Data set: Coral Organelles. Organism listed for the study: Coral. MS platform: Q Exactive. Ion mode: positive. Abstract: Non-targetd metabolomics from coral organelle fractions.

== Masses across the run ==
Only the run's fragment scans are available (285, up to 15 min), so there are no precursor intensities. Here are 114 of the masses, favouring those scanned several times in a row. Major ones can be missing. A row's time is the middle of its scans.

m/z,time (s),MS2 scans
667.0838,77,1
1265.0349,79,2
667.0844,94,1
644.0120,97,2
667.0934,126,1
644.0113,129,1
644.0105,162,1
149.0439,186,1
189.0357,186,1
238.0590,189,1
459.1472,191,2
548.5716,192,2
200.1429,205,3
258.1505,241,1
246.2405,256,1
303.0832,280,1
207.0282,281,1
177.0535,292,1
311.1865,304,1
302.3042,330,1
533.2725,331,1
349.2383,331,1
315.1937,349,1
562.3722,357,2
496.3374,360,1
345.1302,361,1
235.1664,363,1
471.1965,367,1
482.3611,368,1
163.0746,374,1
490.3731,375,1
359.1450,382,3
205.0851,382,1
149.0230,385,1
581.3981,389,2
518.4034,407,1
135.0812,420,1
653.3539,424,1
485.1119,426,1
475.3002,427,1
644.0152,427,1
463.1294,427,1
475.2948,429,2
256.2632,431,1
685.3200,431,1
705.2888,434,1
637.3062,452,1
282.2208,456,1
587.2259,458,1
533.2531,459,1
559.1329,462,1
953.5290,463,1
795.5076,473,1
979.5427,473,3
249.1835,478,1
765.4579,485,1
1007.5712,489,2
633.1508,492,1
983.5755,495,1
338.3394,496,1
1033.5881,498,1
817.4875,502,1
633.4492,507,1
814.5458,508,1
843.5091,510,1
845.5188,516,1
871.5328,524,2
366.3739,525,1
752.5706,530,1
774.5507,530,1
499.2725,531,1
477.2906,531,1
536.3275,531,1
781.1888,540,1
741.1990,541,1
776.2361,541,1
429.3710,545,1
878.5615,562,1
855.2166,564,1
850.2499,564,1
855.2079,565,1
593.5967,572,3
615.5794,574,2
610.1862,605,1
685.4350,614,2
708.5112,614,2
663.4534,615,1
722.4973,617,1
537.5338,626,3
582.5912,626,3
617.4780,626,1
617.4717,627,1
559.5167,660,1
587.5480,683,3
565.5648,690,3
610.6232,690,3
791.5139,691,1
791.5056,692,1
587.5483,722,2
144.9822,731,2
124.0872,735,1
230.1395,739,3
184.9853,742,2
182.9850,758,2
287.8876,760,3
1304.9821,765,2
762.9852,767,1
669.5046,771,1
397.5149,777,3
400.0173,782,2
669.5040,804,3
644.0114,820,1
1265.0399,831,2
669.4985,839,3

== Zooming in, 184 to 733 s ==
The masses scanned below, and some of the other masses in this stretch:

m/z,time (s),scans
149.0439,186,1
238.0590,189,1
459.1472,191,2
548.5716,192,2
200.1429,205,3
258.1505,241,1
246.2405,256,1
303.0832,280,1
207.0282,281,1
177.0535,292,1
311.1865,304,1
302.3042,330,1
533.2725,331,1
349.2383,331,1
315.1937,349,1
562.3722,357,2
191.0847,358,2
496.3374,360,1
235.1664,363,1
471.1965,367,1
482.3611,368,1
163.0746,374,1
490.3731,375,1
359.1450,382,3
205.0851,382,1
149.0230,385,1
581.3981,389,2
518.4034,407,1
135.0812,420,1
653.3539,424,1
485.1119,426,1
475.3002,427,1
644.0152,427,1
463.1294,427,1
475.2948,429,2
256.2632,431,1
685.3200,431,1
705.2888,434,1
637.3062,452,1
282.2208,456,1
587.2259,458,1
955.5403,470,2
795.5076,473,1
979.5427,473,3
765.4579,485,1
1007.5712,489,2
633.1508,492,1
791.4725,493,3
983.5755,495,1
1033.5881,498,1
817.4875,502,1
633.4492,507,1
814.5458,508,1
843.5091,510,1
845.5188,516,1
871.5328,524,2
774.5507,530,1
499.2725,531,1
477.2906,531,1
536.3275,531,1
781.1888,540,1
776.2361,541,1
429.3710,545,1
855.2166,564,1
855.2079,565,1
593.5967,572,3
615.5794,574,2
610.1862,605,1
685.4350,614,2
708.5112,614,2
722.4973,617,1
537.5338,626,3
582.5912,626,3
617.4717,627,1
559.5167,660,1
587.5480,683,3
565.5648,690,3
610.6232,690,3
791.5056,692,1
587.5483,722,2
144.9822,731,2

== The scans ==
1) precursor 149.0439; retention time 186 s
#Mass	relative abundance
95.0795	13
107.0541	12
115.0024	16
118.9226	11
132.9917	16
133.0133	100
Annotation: Tentative composition C5H9O5+. This scan alone may not settle the call.
Candidates for C5H8O5 [M+H]+, with the chance of each:
Ribono-1,4-lactone, O=C1OC(CO)C(O)C1O: 22%
other: 78%

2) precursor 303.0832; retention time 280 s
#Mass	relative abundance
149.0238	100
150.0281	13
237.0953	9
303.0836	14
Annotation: Tentative composition C14H16NaO6+. This scan alone may not settle the call.

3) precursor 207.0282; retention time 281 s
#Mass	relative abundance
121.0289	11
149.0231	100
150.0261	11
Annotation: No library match. Formula candidates: C10H7O5+ 0.54. Assuming C10H7O5+: assigned product ions: 149.0231 C8H5O3+, 121.0289 C7H5O2+. Mass differences fit C3H2O3 to 121.0289.

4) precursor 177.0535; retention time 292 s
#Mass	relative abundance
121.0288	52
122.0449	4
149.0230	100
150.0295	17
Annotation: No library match. No confident formula. Mass differences fit C2H4 to 149.0230. Fragments with one fitting formula: 150.0295 C6H4N3O2+.

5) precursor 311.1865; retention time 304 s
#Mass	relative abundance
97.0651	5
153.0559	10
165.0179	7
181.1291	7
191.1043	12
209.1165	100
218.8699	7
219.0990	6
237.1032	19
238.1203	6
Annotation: Likely formula C17H26O5 ([M+H]+, ion C17H27O5+). This scan alone may not settle the call.

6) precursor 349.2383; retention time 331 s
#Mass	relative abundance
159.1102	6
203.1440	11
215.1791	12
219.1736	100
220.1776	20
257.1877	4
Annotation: Tentative composition C21H33O4+.

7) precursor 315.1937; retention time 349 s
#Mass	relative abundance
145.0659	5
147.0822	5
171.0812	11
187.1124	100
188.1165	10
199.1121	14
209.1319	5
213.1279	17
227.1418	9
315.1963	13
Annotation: Fragments: 213.1279 C15H17O+, 199.1121 C14H15O+, 187.1124 C13H15O+. Tentative composition C20H27O3+.
Candidates for C20H26O3 [M+H]+, with the chance of each:
CC(C)c1ccc2c(c1)C(=O)CC1C(C)(C(=O)O)CCCC21C: 12%
other: 88%

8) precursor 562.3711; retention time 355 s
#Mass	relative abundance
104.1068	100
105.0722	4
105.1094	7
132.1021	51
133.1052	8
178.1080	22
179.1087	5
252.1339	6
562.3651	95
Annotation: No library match. No confident formula. Fragments with one fitting formula: 132.1021 C6H14NO2+, 104.1068 C5H14NO+. Often a marker: 104.1068 (choline); isomers are possible.

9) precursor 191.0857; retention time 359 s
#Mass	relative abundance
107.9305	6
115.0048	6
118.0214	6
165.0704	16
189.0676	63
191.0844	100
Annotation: The ion is C15H11+. This scan alone may not settle the call.

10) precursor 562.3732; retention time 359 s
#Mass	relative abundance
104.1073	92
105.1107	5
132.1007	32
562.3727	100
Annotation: [M+H]+ of C32H51NO7; probably LDGCC 22:6, CCC=CCC=CCC=CCC=CCC=CCC=CCCC(=O)OCC(O)COC(OCC[N+](C)(C)C)C(=O)[O-] or a near isomer. This scan alone may not settle the call.

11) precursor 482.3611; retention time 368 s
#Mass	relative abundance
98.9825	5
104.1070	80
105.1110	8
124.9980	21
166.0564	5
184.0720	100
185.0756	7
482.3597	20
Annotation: The ion is C24H53NO6P+. This scan alone may not settle the call.

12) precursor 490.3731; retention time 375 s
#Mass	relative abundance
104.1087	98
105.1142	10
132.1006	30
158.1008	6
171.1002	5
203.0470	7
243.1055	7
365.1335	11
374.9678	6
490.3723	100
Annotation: Tentative composition C26H52NO7+. This scan alone may not settle the call.

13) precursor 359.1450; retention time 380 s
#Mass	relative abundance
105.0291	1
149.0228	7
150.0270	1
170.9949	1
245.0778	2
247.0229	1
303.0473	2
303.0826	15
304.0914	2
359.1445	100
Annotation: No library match. Formula candidates: C15H23N2O8+ 0.28. Mass differences fit C4H8 to 303.0826.

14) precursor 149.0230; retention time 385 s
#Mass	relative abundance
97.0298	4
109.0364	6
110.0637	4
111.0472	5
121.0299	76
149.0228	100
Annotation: The ion is C8H5O3+. This scan alone may not settle the call.

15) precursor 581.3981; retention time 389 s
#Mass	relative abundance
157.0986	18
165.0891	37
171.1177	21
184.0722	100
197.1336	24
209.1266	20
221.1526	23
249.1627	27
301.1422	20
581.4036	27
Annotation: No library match. No confident formula.

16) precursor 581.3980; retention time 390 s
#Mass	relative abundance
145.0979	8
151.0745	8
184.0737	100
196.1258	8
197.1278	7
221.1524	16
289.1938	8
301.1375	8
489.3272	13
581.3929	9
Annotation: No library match. No confident formula. Fragments with one fitting formula: 145.0979 C6H13N2O2+.

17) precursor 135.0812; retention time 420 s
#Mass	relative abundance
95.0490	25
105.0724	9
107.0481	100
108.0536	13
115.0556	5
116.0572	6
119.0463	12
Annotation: Tentative composition C9H11O+. This scan alone may not settle the call.

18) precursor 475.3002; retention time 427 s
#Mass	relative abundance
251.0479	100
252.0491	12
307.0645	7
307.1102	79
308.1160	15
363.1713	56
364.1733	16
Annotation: Likely formula C28H43O4P ([M+H]+, ion C28H44O4P+). Likely class: Organic phosphoric acids and derivatives.

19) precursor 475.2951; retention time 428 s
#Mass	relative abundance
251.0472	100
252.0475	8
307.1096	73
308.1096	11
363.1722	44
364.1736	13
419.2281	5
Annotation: Peaks explained: 363.1722 C20H28O4P+, 307.1096 C16H20O4P+, 251.0472 C12H12O4P+. Likely formula C28H43O4P ([M+H]+, ion C28H44O4P+). Likely class: Organic phosphoric acids and derivatives.

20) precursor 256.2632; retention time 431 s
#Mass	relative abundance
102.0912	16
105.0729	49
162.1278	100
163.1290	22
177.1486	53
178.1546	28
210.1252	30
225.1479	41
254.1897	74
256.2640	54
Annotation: Tentative composition C16H34NO+. This scan alone may not settle the call. Much of the strong signal is not assigned to this ion.

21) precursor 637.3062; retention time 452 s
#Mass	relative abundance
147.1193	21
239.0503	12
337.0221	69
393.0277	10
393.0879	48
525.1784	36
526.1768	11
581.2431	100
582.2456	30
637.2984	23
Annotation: Tentative composition C33H51O8P2+.

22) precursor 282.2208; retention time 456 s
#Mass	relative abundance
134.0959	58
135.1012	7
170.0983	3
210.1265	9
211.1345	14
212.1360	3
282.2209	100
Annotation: Tentative composition C20H28N+. This scan alone may not settle the call.
Candidates for C20H27N [M+H]+, with the chance of each:
N-phenyl-4-(2,4,4-trimethylpentan-2-yl)aniline, CC(C)(C)CC(C)(C)c1ccc(Nc2ccccc2)cc1: 11%
4-(2-methylheptan-2-yl)-N-phenylaniline, CCCCCC(C)(C)c1ccc(Nc2ccccc2)cc1: 4%
other: 85%

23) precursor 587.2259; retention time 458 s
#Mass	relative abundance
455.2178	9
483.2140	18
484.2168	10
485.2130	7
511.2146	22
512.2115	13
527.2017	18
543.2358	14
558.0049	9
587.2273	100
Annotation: Assigned ions: 543.2358 C31H36NaO7+, 483.2140 C29H32NaO5+. Tentative composition C32H36NaO9+.

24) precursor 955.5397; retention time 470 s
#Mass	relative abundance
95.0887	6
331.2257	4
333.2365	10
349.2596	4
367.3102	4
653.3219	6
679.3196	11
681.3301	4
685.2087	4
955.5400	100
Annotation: Tentative composition C51H80NaO15+. This scan alone may not settle the call.

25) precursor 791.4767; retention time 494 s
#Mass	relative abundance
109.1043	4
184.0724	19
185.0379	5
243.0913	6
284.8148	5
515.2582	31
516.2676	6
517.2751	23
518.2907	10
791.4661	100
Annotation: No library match. No confident formula.

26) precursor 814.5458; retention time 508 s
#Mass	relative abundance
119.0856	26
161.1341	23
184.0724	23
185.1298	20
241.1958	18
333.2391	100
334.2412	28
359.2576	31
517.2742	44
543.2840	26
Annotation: Peaks explained: 359.2576 C23H35O3+, 241.1958 C18H25+, 119.0856 C9H11+. Tentative composition C47H76NO10+.

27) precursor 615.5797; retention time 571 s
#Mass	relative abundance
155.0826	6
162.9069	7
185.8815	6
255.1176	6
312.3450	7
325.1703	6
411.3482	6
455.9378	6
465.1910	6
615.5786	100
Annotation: The ion is C38H76N2NaO2+. This ion alone may not settle the call.

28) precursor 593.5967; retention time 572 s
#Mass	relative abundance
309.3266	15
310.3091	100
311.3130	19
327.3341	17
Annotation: Tentative composition C38H77N2O2+. This scan alone may not settle the call.

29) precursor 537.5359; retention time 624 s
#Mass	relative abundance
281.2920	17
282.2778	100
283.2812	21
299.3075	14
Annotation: The ion is C34H69N2O2+. This scan alone may not settle the call.

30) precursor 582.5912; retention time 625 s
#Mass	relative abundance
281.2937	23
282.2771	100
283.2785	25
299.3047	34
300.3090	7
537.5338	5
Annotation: Tentative composition C36H76N3O2+. This scan alone may not settle the call.

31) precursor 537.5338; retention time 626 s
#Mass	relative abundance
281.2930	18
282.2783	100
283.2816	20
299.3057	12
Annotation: Peaks explained: 299.3057 C18H39N2O+, 282.2783 C18H36NO+. [M+H]+ of C34H68N2O2; a weak lead is N-[2-(hexadecanoylamino)ethyl]hexadecanamide, CCCCCCCCCCCCCCCC(=O)NCCNC(=O)CCCCCCCCCCCCCCC or something close to it. Likely class: Fatty Acyls.

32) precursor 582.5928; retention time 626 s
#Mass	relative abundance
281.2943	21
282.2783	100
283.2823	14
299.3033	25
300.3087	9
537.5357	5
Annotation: Fragments: 282.2783 C18H36NO+, 281.2943 C18H37N2+. [M+NH4]+ of C36H72N2O2; probably N-[2-(hexadecanoylamino)ethyl]octadecanamide, CCCCCCCCCCCCCCCCCC(=O)NCCNC(=O)CCCCCCCCCCCCCCC or a near isomer.

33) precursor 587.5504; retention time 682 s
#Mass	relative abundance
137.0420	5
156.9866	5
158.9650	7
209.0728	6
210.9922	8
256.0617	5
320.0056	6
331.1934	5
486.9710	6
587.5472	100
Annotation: Tentative composition C36H72N2NaO2+. This ion alone may not settle the call.

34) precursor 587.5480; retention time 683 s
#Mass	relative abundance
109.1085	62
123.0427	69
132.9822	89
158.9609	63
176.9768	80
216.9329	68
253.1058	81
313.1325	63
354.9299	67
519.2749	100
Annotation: Tentative composition C36H72N2NaO2+. This ion alone may not settle the call.

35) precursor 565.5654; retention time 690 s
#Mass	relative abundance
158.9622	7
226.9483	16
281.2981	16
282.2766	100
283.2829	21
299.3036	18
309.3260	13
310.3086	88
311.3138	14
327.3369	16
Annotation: The ion is C36H73N2O2+. This scan alone may not settle the call.

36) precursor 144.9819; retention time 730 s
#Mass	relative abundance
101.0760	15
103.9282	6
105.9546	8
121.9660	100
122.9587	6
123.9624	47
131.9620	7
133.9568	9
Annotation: Likely inorganic or metal-containing ion.

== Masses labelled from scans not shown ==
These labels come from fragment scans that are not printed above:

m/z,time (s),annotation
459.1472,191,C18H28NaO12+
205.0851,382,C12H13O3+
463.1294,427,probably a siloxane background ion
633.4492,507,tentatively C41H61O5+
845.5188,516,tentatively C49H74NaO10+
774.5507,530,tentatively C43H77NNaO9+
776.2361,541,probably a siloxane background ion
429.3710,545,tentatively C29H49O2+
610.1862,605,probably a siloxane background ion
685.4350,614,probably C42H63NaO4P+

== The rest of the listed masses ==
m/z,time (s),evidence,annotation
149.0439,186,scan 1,tentatively C5H9O5+
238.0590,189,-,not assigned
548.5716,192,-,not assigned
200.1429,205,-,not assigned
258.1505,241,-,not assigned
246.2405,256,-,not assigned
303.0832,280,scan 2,tentatively C14H16NaO6+
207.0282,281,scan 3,not assigned
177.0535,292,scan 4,not assigned
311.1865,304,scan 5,probably C17H26O5 [M+H]+
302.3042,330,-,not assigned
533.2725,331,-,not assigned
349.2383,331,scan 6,tentatively C21H33O4+
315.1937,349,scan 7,tentatively C20H27O3+
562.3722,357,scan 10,"likely LDGCC 22:6 or an isomer, C32H51NO7 [M+H]+"
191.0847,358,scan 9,probably C15H11+
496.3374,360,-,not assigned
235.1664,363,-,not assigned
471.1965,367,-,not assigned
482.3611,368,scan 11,probably C24H53NO6P+
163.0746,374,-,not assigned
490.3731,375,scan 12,tentatively C26H52NO7+
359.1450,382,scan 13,not assigned
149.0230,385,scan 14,probably C8H5O3+
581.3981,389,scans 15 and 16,not assigned
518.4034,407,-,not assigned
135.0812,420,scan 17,tentatively C9H11O+
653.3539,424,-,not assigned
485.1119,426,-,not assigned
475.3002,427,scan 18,probably C28H43O4P [M+H]+
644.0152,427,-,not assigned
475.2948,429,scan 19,probably C28H43O4P [M+H]+
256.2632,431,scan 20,tentatively C16H34NO+ (the spectrum may be mixed)
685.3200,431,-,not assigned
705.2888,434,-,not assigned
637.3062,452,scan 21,tentatively C33H51O8P2+
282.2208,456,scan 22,tentatively C20H28N+
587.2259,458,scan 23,tentatively C32H36NaO9+
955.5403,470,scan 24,tentatively C51H80NaO15+
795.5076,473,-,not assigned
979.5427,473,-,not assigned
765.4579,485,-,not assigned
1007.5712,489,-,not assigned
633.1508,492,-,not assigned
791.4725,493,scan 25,not assigned
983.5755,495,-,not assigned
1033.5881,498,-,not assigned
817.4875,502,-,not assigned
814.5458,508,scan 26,tentatively C47H76NO10+
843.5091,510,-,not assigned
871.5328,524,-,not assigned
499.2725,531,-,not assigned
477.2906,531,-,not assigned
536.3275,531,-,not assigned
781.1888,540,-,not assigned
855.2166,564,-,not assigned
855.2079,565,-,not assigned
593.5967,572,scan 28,tentatively C38H77N2O2+
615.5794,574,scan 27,probably C38H76N2NaO2+
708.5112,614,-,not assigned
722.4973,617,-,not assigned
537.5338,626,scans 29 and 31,"tentatively N-[2-(hexadecanoylamino)ethyl]hexadecanamide or an isomer, C34H68N2O2 [M+H]+, usually a lab contaminant"
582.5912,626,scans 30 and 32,"likely N-[2-(hexadecanoylamino)ethyl]octadecanamide or an isomer, C36H72N2O2 [M+NH4]+, usually a lab contaminant"
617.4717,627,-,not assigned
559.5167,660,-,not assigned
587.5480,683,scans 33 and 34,tentatively C36H72N2NaO2+
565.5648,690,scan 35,probably C36H73N2O2+
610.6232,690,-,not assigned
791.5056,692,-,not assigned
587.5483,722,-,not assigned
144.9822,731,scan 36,probably an inorganic or metal-containing ion